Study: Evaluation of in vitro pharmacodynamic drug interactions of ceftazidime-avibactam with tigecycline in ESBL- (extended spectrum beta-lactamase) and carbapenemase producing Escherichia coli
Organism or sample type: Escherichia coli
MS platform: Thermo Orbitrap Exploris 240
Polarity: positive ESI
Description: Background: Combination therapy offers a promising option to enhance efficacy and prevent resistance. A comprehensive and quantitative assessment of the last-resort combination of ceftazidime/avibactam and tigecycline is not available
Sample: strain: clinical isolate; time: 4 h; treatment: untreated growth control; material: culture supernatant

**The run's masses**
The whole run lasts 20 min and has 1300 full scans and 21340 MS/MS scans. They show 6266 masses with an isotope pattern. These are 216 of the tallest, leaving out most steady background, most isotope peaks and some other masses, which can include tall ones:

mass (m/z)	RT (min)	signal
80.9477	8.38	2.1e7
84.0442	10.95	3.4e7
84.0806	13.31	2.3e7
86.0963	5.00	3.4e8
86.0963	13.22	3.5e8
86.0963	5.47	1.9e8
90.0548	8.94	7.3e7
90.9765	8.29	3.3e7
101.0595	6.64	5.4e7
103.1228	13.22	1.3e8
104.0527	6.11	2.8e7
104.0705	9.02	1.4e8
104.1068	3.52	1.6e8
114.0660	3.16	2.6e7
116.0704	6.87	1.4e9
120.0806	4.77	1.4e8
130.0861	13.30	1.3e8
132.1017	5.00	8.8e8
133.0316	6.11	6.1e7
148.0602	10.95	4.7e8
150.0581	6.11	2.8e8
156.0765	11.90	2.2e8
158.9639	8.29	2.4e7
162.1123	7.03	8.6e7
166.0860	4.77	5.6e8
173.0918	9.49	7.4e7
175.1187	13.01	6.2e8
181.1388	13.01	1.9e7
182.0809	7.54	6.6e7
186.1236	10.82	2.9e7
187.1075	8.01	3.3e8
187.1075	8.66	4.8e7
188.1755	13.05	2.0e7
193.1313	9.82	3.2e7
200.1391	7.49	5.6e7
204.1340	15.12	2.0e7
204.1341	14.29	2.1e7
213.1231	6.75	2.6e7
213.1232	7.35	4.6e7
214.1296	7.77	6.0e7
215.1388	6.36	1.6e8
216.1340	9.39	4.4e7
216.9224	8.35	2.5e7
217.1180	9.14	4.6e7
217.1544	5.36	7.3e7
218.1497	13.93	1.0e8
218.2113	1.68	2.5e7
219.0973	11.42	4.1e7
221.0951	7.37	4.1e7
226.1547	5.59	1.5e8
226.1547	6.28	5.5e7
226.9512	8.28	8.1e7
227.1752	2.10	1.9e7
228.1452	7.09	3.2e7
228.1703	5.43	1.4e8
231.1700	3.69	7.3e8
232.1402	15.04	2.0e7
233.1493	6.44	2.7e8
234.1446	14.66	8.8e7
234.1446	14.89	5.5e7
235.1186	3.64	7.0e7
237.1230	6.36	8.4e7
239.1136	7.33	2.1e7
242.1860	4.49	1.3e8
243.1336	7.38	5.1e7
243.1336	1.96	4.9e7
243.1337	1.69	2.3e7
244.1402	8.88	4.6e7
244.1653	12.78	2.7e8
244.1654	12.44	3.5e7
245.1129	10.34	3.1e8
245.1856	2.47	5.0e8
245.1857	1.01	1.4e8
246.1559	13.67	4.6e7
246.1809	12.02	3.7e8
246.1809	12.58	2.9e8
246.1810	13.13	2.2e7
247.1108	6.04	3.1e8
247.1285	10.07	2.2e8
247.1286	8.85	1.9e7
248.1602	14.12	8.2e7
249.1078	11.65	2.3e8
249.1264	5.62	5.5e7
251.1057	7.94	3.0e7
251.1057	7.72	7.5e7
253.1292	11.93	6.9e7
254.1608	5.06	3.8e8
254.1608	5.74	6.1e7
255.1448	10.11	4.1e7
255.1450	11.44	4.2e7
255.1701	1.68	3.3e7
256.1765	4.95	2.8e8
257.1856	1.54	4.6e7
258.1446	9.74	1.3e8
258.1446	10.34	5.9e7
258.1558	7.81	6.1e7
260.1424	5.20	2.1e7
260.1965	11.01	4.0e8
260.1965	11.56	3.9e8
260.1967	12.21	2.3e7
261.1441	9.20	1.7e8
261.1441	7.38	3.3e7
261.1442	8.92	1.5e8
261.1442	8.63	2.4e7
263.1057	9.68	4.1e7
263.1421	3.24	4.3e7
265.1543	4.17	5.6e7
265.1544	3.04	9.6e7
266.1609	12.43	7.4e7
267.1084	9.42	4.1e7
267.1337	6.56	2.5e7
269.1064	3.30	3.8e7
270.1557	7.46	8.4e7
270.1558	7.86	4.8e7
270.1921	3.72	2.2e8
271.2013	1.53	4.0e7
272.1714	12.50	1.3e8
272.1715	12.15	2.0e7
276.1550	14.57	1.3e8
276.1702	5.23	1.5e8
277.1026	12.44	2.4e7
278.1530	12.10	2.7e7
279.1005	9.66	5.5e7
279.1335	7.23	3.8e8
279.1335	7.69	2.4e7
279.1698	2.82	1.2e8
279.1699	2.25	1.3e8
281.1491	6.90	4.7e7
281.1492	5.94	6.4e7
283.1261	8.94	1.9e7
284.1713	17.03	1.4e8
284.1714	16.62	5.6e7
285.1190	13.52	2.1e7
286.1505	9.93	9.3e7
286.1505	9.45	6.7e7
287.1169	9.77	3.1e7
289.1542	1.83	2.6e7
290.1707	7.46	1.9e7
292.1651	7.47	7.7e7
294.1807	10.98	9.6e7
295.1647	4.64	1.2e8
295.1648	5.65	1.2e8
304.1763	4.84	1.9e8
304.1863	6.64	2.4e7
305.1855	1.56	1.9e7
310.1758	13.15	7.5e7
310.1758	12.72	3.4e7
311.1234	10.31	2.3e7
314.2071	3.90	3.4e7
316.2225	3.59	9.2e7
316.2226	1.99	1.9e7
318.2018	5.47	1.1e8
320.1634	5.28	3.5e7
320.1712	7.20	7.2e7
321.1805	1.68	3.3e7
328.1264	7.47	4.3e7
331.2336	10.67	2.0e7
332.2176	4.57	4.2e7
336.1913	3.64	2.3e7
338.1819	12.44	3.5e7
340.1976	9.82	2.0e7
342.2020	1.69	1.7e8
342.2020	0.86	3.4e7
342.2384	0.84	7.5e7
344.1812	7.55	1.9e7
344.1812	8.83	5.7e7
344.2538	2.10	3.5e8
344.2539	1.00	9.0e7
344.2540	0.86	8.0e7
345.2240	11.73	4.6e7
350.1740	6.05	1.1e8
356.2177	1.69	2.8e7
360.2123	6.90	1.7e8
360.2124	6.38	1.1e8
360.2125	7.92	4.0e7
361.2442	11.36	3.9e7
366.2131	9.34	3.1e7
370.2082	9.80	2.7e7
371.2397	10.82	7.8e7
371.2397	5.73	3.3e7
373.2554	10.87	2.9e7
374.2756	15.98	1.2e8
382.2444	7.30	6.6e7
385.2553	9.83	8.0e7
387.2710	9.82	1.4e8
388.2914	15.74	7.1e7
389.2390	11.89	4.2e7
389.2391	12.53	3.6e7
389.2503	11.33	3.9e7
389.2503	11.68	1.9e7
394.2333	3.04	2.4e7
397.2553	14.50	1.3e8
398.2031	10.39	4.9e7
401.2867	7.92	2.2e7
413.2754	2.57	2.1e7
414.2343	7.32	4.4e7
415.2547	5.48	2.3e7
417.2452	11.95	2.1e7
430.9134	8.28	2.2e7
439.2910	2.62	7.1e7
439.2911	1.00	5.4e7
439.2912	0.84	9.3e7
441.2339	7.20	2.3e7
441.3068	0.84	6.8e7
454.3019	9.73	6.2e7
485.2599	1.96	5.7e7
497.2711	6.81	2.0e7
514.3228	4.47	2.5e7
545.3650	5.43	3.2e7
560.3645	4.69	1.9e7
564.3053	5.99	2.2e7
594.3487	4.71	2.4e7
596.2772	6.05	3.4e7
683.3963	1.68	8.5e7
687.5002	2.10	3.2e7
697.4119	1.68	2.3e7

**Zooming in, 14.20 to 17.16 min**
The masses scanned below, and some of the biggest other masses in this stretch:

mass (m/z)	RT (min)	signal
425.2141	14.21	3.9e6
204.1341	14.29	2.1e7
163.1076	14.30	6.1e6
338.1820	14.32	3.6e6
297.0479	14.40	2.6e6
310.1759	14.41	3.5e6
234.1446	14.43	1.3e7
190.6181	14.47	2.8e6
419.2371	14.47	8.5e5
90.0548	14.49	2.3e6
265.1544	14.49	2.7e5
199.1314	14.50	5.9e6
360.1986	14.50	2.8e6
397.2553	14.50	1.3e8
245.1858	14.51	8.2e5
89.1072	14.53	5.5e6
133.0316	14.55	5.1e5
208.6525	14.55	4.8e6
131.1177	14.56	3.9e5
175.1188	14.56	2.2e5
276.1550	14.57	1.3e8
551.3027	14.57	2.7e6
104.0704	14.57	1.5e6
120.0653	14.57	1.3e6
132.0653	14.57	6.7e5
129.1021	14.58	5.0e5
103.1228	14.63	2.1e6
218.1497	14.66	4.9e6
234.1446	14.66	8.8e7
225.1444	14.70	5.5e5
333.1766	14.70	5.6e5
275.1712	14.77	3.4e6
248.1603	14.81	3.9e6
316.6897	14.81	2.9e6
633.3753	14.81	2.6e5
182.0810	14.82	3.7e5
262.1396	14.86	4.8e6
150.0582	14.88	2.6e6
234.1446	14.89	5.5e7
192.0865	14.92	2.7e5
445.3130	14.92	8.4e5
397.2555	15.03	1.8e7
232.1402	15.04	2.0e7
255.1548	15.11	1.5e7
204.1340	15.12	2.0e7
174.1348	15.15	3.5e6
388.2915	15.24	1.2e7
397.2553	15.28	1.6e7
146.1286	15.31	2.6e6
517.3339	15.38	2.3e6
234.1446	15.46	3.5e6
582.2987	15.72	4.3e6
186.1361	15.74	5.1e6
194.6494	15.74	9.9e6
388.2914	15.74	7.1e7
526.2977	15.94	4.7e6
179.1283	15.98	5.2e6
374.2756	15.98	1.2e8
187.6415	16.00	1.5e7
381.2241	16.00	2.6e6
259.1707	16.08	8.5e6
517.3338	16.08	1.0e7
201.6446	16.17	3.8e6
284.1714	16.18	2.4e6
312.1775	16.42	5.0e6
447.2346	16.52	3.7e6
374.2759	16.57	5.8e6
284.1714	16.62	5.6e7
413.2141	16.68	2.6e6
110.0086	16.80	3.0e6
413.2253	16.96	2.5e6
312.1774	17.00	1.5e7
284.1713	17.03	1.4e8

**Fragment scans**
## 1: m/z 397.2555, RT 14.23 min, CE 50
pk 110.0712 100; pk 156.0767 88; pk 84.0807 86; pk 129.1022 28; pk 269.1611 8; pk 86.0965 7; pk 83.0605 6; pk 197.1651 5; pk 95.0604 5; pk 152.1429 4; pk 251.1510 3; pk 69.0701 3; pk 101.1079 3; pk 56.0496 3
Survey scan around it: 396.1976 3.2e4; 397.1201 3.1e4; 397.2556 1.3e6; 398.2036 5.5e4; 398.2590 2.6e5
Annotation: [M+H]+ of C18H32N6O4; a weak lead is CC(C)CC(NC(=O)C(Cc1cnc[nH]1)NC(=O)C(N)CCCCN)C(=O)O or something close to it. (p = 0.53). Likely class: Polypeptides.
Peak assignments: 83.0605 = C4H7N2+; 84.0807 = C5H10N+; 86.0965 = C5H12N+; 95.0604 = C5H7N2+; 110.0712 = C5H8N3+; 129.1022 = C6H13N2O+; 156.0767 = C6H10N3O2+; 197.1651 = C11H21N2O+; 269.1611 = C12H21N4O3+

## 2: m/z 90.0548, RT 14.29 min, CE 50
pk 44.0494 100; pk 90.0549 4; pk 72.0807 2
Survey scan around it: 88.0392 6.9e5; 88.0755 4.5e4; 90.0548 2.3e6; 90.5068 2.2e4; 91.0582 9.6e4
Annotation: Tentatively Alanine, CC(N)C(=O)O (C3H7NO2, [M+H]+). (p = 0.51).
Candidates for C3H7NO2 [M+H]+, with the chance of each: Alanine, CC(N)C(=O)O, p=0.51; Sarcosine, CNCC(=O)O, p=0.13; none of these, p=0.36
Peak assignments: 44.0494 = C2H6N+ (loss of CH2O2); 90.0549 = C3H8NO2+ precursor

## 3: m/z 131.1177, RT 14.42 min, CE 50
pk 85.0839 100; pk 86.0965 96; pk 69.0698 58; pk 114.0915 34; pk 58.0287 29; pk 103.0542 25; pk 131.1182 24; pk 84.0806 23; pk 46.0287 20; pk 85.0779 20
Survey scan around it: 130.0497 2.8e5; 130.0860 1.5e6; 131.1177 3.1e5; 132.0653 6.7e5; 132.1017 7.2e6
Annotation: C6H15N2O+; most likely C6H14N2O as [M+H]+. No structure assigned. (p = 0.95).
Candidates for C6H14N2O [M+H]+, with the chance of each: N-(5-aminopentyl)formamide, NCCCCCNC=O, p=0.45; none of these, p=0.55
Peak assignments: 46.0287 = CH4NO+ (loss of C5H11N); 58.0287 = C2H4NO+ (loss of C4H11N); 69.0698 = C5H9+ (loss of CH6N2O); 84.0806 = C5H10N+ (loss of CH5NO); 86.0965 = C5H12N+ (loss of CH3NO); 114.0915 = C6H12NO+ (loss of NH3); 131.1182 = C6H15N2O+ precursor

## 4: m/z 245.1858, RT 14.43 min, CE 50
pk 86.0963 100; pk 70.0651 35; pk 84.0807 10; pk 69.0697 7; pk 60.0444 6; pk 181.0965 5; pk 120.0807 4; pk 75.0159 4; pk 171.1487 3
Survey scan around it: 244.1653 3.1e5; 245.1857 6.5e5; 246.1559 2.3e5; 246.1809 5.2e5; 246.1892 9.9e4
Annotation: [M+H]+ of C12H24N2O3; a weak lead is H-Leu-Ile-OH, CCC(C)C(NC(=O)C(N)CC(C)C)C(=O)O or something close to it. (p = 0.57). Likely class: Carboxylic acids and derivatives.
Peak assignments: 60.0444 = C2H6NO+; 69.0697 = C5H9+; 70.0651 = C4H8N+; 84.0807 = C5H10N+; 86.0963 = C5H12N+; 120.0807 = C8H10N+

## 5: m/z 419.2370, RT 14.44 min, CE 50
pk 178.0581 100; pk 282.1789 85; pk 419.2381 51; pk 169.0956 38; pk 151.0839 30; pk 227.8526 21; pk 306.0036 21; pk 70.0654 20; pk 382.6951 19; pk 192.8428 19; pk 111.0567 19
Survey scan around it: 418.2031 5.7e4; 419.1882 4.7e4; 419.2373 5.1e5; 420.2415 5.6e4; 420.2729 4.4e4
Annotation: This mass peaks at the same time as that of scan 1, and together they fit one molecule, C18H32N6O4, as [M+H]+ there and [M+Na]+ here. So this ion is probably C18H32N6NaO4+.
Candidates for C18H32N6O4 [M+Na]+, with the chance of each: CCC(C)C(NC(=O)C(N)CCCCN)C(=O)NC(Cc1cnc[nH]1)C(=O)O, p=0.07; CC(C)CC(N)C(=O)NC(CCCCN)C(=O)NC(Cc1cnc[nH]1)C(=O)O, p=0.04; CC(C)CC(NC(=O)C(N)CCCCN)C(=O)NC(Cc1cnc[nH]1)C(=O)O, p=0.03; none of these, p=0.86
Peak assignments: 70.0654 = C4H8N+; 151.0839 = C6H12N2NaO+; 169.0956 = C6H11N5O+•; 178.0581 = C6H9N3NaO2+; 282.1789 = C12H25N3NaO3+; 419.2381 = C18H32N6NaO4+ precursor

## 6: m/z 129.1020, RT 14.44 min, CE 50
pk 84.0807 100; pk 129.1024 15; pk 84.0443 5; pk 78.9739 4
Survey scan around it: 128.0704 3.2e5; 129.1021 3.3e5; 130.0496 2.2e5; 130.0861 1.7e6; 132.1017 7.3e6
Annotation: C6H13N2O+; most likely C6H12N2O as [M+H]+. No structure assigned. (p = 0.83). Likely class: Carboxylic acids and derivatives.
Peak assignments: 84.0443 = C4H6NO+ (loss of C2H7N); 84.0807 = C5H10N+ (loss of CH3NO); 129.1024 = C6H13N2O+ precursor

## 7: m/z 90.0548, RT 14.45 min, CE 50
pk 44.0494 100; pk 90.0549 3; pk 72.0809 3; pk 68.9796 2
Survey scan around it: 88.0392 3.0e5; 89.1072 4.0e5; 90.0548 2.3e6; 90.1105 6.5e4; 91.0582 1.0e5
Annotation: C3H8NO2+; most likely C3H7NO2 as [M+H]+. No structure assigned. (p = 0.76).
Candidates for C3H7NO2 [M+H]+, with the chance of each: Alanine, CC(N)C(=O)O, p=0.34; beta-Alanine, NCCC(=O)O, p=0.04; Sarcosine, CNCC(=O)O, p=0.04; none of these, p=0.58
Peak assignments: 44.0494 = C2H6N+ (loss of CH2O2); 90.0549 = C3H8NO2+ precursor

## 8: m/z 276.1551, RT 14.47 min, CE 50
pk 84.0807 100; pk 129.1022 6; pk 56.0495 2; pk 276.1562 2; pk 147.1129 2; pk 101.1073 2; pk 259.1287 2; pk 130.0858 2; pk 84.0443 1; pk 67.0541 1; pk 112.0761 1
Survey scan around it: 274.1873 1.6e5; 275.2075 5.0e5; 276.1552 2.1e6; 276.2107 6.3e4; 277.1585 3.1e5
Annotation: [M+H]+ of C11H21N3O5; a weak lead is lysylglutamic acid, NCCCCC(N)C(=O)NC(CCC(=O)O)C(=O)O or something close to it. (p = 0.54). Likely class: Carboxylic acids and derivatives.
Peak assignments: 84.0807 = C5H10N+; 129.1022 = C6H13N2O+; 276.1562 = C11H22N3O5+ precursor

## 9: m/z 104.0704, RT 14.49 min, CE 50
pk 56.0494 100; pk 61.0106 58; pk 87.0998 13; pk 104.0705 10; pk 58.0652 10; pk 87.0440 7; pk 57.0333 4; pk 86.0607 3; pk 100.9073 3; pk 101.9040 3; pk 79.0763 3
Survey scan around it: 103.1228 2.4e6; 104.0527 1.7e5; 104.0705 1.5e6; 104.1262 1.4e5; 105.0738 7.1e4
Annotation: C4H10NO2+; most likely C4H9NO2 as [M+H]+. No structure assigned. (p = 0.86).
Candidates for C4H9NO2 [M+H]+, with the chance of each: (3-aminooxetan-3-yl)methanol, NC1(CO)COC1, p=0.11; none of these, p=0.89
Peak assignments: 56.0494 = C3H6N+ (loss of CH4O2); 57.0333 = C3H5O+ (loss of CH5NO); 58.0652 = C3H8N+ (loss of CH2O2); 87.0440 = C4H7O2+ (loss of NH3); 104.0705 = C4H10NO2+ precursor

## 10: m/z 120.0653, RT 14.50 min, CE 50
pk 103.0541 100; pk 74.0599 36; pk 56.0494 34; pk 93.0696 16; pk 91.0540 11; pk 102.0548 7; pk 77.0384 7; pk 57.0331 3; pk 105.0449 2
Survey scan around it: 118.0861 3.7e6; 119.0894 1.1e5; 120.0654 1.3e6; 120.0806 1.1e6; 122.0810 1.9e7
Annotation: Ion formula C4H10NO3+; adduct and structure open.

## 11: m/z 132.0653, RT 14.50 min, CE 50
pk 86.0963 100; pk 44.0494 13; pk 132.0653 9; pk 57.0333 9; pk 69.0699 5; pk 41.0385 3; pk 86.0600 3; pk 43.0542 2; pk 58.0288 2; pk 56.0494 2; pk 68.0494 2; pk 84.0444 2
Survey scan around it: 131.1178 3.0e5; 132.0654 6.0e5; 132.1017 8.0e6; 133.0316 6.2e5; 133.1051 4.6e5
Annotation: Ion formula C5H10NO3+; adduct and structure open. Much of the strong signal is not assigned to this ion. The spectrum may be mixed.

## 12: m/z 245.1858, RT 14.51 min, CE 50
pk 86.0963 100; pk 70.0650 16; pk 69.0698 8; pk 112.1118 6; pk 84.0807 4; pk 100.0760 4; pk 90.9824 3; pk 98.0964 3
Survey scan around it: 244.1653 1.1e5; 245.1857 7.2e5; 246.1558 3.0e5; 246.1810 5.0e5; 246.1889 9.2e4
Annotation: [M+H]+ of C12H24N2O3; a weak lead is H-Leu-Ile-OH, CCC(C)C(NC(=O)C(N)CC(C)C)C(=O)O or something close to it. (p = 0.57).
Peak assignments: 69.0698 = C5H9+; 70.0650 = C4H8N+; 84.0807 = C5H10N+; 86.0963 = C5H12N+; 112.1118 = C7H14N+

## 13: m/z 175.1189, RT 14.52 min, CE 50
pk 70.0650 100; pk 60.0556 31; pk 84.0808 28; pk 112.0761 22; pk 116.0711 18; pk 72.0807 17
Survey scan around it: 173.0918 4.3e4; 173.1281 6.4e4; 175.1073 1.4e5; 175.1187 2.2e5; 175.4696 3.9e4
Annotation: [M+H]+ of C6H14N4O2, probably Arginine, NC(N)=NCCCC(N)C(=O)O. (p = 0.79).
Candidates for C6H14N4O2 [M+H]+, with the chance of each: Arginine, NC(N)=NCCCC(N)C(=O)O, p=0.79; none of these, p=0.21
Peak assignments: 70.0650 = C4H8N+; 72.0807 = C4H10N+; 84.0808 = C5H10N+ (loss of CH5N3O2); 116.0711 = C5H10NO2+ (piece *CCCC(N)C(=O)O)

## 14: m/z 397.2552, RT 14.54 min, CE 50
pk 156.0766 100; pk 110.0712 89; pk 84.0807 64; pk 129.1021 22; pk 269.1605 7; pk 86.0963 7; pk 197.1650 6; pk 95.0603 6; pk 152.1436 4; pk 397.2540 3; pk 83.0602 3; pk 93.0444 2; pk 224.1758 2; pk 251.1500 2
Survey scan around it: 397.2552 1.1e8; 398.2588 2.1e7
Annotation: [M+H]+ of C18H32N6O4; a weak lead is CC(C)CC(NC(=O)C(Cc1cnc[nH]1)NC(=O)C(N)CCCCN)C(=O)O or something close to it. (p = 0.53).
Peak assignments: 84.0807 = C5H10N+; 86.0963 = C5H12N+; 95.0603 = C5H7N2+; 110.0712 = C5H8N3+; 129.1021 = C6H13N2O+; 156.0766 = C6H10N3O2+; 197.1650 = C11H21N2O+; 269.1605 = C12H21N4O3+; 397.2540 = C18H33N6O4+ precursor

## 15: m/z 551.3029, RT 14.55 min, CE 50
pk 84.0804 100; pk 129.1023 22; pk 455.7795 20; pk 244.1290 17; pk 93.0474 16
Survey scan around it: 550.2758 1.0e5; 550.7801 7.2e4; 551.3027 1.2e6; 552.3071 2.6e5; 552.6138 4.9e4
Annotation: Elutes with scan 8, and the two masses fit one molecule, C11H21N3O5, as [M+H]+ there and [2M+H]+ here. That would make the ion C22H43N6O10+.
Peak assignments: 84.0804 = C5H10N+; 129.1023 = C6H13N2O+; 244.1290 = C10H18N3O4+

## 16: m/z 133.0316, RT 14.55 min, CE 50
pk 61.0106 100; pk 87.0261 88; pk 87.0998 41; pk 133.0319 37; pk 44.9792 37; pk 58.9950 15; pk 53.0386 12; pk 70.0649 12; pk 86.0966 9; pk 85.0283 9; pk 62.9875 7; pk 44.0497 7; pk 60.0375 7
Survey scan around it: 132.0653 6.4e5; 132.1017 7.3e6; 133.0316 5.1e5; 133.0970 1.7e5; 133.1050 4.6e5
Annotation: Neutral losses: CH2O2 to 87.0261. Low-mass fragments fit 85.0283 C4H5O2+, 53.0386 C4H5+. The spectrum may be mixed.

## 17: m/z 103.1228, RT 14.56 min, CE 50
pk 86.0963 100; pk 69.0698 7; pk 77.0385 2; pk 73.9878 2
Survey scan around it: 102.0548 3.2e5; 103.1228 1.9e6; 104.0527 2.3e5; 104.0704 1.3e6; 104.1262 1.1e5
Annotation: C5H15N2+; most likely C5H14N2 as [M+H]+. No structure assigned. (p = 0.77). Likely class: Organonitrogen compounds.
Candidates for C5H14N2 [M+H]+, with the chance of each: Cadaverine, NCCCCCN, p=0.15; Dimethylaminopropylamine, CN(C)CCCN, p=0.06; N'-methyl-N'-propan-2-ylmethanediamine, CC(C)N(C)CN, p=0.05; N-Isopropylethylenediamine, CC(C)NCCN, p=0.04; 2-methylbutane-1,1-diamine, CCC(C)C(N)N, p=0.03; none of these, p=0.67
Peak assignments: 86.0963 = C5H12N+ (loss of NH3)

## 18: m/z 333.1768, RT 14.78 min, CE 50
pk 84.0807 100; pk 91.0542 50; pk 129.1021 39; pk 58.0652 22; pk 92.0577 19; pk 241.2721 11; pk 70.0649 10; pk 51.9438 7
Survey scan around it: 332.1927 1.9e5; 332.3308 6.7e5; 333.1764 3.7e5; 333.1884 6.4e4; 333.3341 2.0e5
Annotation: C13H25N4O6+; most likely C13H24N4O6 as [M+H]+. No structure assigned. (p = 0.84).
Peak assignments: 58.0652 = C3H8N+; 70.0649 = C4H8N+; 84.0807 = C5H10N+; 91.0542 = C7H7+; 129.1021 = C6H13N2O+

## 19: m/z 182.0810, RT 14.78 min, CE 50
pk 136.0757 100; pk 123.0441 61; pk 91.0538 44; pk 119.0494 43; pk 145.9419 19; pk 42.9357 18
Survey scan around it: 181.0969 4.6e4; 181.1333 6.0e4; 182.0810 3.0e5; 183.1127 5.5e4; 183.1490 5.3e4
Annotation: [M+H]+ of C9H11NO3; probably Tyrosine, NC(Cc1ccc(O)cc1)C(=O)O or a near isomer. (p = 0.85).
Candidates for C9H11NO3 [M+H]+, with the chance of each: Tyrosine, NC(Cc1ccc(O)cc1)C(=O)O, p=0.43; none of these, p=0.57
Peak assignments: 91.0538 = C7H7+ (loss of C2H5NO3); 119.0494 = C8H7O+ (loss of CH5NO2); 123.0441 = C7H7O2+ (loss of C2H5NO); 136.0757 = C8H10NO+ (loss of CH2O2)

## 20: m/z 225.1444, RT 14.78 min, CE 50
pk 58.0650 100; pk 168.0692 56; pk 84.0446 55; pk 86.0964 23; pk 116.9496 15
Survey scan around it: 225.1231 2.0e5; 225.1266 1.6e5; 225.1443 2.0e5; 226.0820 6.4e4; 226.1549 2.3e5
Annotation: Low-mass fragments fit 86.0964 C5H12N+, 58.0650 C3H8N+. The spectrum may be mixed.

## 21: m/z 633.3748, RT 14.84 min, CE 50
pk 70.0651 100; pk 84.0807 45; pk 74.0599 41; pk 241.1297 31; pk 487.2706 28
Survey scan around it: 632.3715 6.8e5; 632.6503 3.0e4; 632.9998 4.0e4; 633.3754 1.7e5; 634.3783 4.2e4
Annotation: C26H50N9O9+; most likely C26H49N9O9 as [M+H]+. No structure assigned. (p = 0.92) Likely class: Carboxylic acids and derivatives. What was isolated is the M+1 isotope of that ion.

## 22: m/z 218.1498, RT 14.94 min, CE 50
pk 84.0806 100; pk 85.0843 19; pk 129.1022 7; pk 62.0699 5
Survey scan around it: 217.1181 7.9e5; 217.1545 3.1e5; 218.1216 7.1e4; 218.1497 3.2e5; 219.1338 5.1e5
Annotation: Ion formula C9H20N3O3+; adduct and structure open. (p = 0.99). Likely class: Carboxylic acids and derivatives.
Peak assignments: 84.0806 = C5H10N+; 129.1022 = C6H13N2O+ (loss of C3H7NO2)

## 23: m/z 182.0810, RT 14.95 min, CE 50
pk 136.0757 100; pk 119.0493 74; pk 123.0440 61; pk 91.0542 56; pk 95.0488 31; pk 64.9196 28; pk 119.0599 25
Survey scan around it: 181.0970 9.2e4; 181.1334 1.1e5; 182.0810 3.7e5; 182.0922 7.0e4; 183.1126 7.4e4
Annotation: [M+H]+, C9H11NO3, NC(Cc1ccc(O)cc1)C(=O)O, Tyrosine [level 2].
Peak assignments: 91.0542 = C7H7+ benzyl/tropylium; 95.0488 = C6H7O+ (piece *c1ccc(O)cc1); 119.0493 = C8H7O+ (loss of CH5NO2); 123.0440 = C7H7O2+ (loss of C2H5NO); 136.0757 = C8H10NO+ tyrosine immonium

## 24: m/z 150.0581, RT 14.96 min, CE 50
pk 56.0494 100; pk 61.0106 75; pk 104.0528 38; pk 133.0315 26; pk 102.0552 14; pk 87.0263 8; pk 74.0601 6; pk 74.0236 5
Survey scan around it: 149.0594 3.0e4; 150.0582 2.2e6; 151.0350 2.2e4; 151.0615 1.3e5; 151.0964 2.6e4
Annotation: Level 2: Methionine | C5H11NO2S | [M+H]+ | CSCCC(N)C(=O)O.
Peak assignments: 56.0494 = C3H6N+ (loss of C2H6O2S); 61.0106 = C2H5S+ (loss of C3H7NO2); 74.0236 = C2H4NO2+ (loss of C3H8S); 74.0601 = C3H8NO+ (loss of C2H4OS); 87.0263 = C4H7S+ (loss of CH5NO2); 102.0552 = C4H8NO2+ (loss of CH4S); 104.0528 = C4H10NS+ (loss of CH2O2); 133.0315 = C5H9O2S+ (loss of NH3)

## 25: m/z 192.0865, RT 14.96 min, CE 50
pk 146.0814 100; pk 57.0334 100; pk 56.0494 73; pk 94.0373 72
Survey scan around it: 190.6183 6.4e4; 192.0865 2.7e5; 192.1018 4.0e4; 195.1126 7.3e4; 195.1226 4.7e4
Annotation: Ion formula C7H14NO5+; adduct and structure open. (p = 0.91).
Candidates for C7H13NO5 [M+H]+, with the chance of each: 4-amino-2-ethyl-2-hydroxypentanedioic acid, CCC(O)(CC(N)C(=O)O)C(=O)O, p=0.07; 3,4-Dihydroxy-2-(hydroxymethyl)-1-pyrrolidineacetic acid, O=C(O)CN1CC(O)C(O)C1CO, p=0.06; 3,4,5-trihydroxy-6-methylpiperidine-2-carboxylic acid, CC1NC(C(=O)O)C(O)C(O)C1O (in silico), p=0.04; none of these, p=0.83
Peak assignments: 56.0494 = C3H6N+; 57.0334 = C3H5O+; 146.0814 = C6H12NO3+ (loss of CH2O2)

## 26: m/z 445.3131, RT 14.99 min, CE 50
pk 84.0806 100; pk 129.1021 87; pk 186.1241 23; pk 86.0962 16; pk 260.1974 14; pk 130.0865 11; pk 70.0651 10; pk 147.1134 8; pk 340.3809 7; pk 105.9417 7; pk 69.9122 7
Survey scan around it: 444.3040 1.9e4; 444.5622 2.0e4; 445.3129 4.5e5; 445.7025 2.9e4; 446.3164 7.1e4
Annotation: C20H41N6O5+; most likely C20H40N6O5 as [M+H]+. No structure assigned. (p = 0.99).
Candidates for C20H40N6O5 [M+H]+, with the chance of each: CC(C)CC(NC(=O)CNC(=O)C(N)CCCCN)C(=O)NC(CCCCN)C(=O)O (in silico), p=0.06; CC(C)CC(NC(=O)C(CCCCN)NC(=O)CN)C(=O)NC(CCCCN)C(=O)O (in silico), p=0.05; none of these, p=0.89
Peak assignments: 70.0651 = C4H8N+; 84.0806 = C5H10N+; 86.0962 = C5H12N+; 129.1021 = C6H13N2O+; 130.0865 = C6H12NO2+; 147.1134 = C6H15N2O2+; 186.1241 = C8H16N3O2+; 260.1974 = C12H26N3O3+

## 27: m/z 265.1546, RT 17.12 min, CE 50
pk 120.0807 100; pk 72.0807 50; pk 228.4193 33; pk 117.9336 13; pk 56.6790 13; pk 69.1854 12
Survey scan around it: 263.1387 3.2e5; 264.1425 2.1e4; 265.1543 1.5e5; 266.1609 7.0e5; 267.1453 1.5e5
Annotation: [M+H]+ of C14H20N2O3; a weak lead is Phenylalanylvaline, CC(C)C(NC(=O)C(N)Cc1ccccc1)C(=O)O or something close to it. (p = 0.56). Likely class: Carboxylic acids and derivatives.
Candidates for C14H20N2O3 [M+H]+, with the chance of each: Phenylalanylvaline, CC(C)C(NC(=O)C(N)Cc1ccccc1)C(=O)O, p=0.29; Valylphenylalanine, CC(C)C(N)C(=O)NC(Cc1ccccc1)C(=O)O, p=0.07; none of these, p=0.64
Peak assignments: 72.0807 = C4H10N+; 120.0807 = C8H10N+

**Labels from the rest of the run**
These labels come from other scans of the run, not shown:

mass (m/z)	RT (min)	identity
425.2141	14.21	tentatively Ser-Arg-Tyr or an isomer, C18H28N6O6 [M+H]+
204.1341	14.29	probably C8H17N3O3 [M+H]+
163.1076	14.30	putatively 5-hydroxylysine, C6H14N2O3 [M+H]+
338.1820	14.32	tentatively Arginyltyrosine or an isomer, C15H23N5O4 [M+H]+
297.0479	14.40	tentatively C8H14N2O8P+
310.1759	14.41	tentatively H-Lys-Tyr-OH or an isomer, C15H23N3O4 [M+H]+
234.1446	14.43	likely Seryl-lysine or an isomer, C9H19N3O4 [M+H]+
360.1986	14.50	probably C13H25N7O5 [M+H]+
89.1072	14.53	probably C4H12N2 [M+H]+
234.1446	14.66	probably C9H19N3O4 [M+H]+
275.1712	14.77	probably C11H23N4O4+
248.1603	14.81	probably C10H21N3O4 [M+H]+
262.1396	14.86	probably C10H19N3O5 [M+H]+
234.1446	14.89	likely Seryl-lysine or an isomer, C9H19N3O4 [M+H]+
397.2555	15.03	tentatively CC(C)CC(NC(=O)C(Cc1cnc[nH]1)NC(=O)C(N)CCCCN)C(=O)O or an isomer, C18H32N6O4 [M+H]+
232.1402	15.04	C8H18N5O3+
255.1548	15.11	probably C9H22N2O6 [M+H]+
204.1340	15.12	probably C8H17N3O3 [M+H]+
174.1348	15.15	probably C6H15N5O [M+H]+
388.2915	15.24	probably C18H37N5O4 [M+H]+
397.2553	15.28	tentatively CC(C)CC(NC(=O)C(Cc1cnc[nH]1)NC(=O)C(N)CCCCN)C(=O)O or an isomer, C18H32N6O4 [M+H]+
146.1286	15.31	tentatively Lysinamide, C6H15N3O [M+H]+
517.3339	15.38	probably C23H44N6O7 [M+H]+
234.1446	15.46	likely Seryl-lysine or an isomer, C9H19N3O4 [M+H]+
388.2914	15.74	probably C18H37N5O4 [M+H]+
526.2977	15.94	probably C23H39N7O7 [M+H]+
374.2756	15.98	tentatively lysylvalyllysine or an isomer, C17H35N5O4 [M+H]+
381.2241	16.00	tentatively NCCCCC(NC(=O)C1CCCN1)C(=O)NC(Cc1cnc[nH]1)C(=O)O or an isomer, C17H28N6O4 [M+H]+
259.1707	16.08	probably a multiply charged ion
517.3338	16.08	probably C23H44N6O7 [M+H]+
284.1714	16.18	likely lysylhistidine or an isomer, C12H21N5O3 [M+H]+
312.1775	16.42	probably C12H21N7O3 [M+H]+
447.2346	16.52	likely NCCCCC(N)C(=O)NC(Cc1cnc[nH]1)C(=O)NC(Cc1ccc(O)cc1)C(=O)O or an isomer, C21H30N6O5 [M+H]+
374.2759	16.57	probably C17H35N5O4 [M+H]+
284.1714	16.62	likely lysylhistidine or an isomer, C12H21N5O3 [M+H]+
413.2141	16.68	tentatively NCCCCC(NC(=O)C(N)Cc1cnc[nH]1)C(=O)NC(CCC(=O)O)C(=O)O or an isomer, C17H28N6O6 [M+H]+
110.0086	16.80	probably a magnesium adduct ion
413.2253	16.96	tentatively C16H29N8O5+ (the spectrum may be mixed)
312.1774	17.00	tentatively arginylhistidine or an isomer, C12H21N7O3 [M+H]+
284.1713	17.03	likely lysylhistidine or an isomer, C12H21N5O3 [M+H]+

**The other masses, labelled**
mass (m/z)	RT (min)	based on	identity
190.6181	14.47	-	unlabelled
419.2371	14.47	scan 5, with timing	probably [M+Na]+ of the molecule that gives 397.2553 (C18H32N6O4)
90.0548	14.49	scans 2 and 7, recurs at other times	tentatively Alanine, C3H7NO2 [M+H]+ (perhaps background, or a peak's tail)
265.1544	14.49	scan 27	tentatively Phenylalanylvaline or an isomer, C14H20N2O3 [M+H]+
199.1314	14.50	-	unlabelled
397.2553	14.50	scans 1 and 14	tentatively CC(C)CC(NC(=O)C(Cc1cnc[nH]1)NC(=O)C(N)CCCCN)C(=O)O or an isomer, C18H32N6O4 [M+H]+
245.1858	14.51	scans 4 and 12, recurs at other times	tentatively H-Leu-Ile-OH or an isomer, C12H24N2O3 [M+H]+ (perhaps background, or a peak's tail)
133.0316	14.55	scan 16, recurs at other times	unlabelled (perhaps background, or a peak's tail)
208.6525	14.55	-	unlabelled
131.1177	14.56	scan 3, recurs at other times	probably C6H14N2O [M+H]+ (perhaps background, or a peak's tail)
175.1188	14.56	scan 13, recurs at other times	likely Arginine, C6H14N4O2 [M+H]+ (perhaps background, or a peak's tail)
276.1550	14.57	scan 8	tentatively lysylglutamic acid or an isomer, C11H21N3O5 [M+H]+
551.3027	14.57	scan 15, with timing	probably [2M+H]+ of the molecule that gives 276.1550 (tentatively lysylglutamic acid or an isomer)
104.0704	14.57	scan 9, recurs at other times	probably C4H9NO2 [M+H]+ (perhaps background, or a peak's tail)
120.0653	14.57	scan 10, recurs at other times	probably C4H10NO3+ (perhaps background, or a peak's tail)
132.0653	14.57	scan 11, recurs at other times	probably C5H10NO3+ (the spectrum may be mixed) (perhaps background, or a peak's tail)
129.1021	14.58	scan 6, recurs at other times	probably C6H12N2O [M+H]+ (perhaps background, or a peak's tail)
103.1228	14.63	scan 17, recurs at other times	probably C5H14N2 [M+H]+ (perhaps background, or a peak's tail)
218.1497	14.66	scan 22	C9H20N3O3+
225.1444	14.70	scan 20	unlabelled
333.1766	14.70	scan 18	probably C13H24N4O6 [M+H]+
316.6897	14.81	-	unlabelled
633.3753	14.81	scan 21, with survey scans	probably an isotope peak of 632.3718
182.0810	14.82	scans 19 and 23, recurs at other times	likely Tyrosine or an isomer, C9H11NO3 [M+H]+ (perhaps background, or a peak's tail)
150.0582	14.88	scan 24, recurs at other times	putatively Methionine, C5H11NO2S [M+H]+ (perhaps background, or a peak's tail)
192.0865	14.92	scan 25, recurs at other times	C7H14NO5+ (perhaps background, or a peak's tail)
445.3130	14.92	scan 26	probably C20H40N6O5 [M+H]+
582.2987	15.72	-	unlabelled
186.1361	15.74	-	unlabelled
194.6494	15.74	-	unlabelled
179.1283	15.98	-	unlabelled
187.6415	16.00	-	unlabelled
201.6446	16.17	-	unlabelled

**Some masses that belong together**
- At 14.50 min, 2 masses probably come from one molecule, tentatively CC(C)CC(NC(=O)C(Cc1cnc[nH]1)NC(=O)C(N)CCCCN)C(=O)O or an isomer (C18H32N6O4): 397.2553 [M+H]+ and 419.2371 [M+Na]+.
- At 14.57 min, 2 masses probably come from one molecule, tentatively lysylglutamic acid or an isomer (C11H21N3O5): 276.1550 [M+H]+ and 551.3027 [2M+H]+.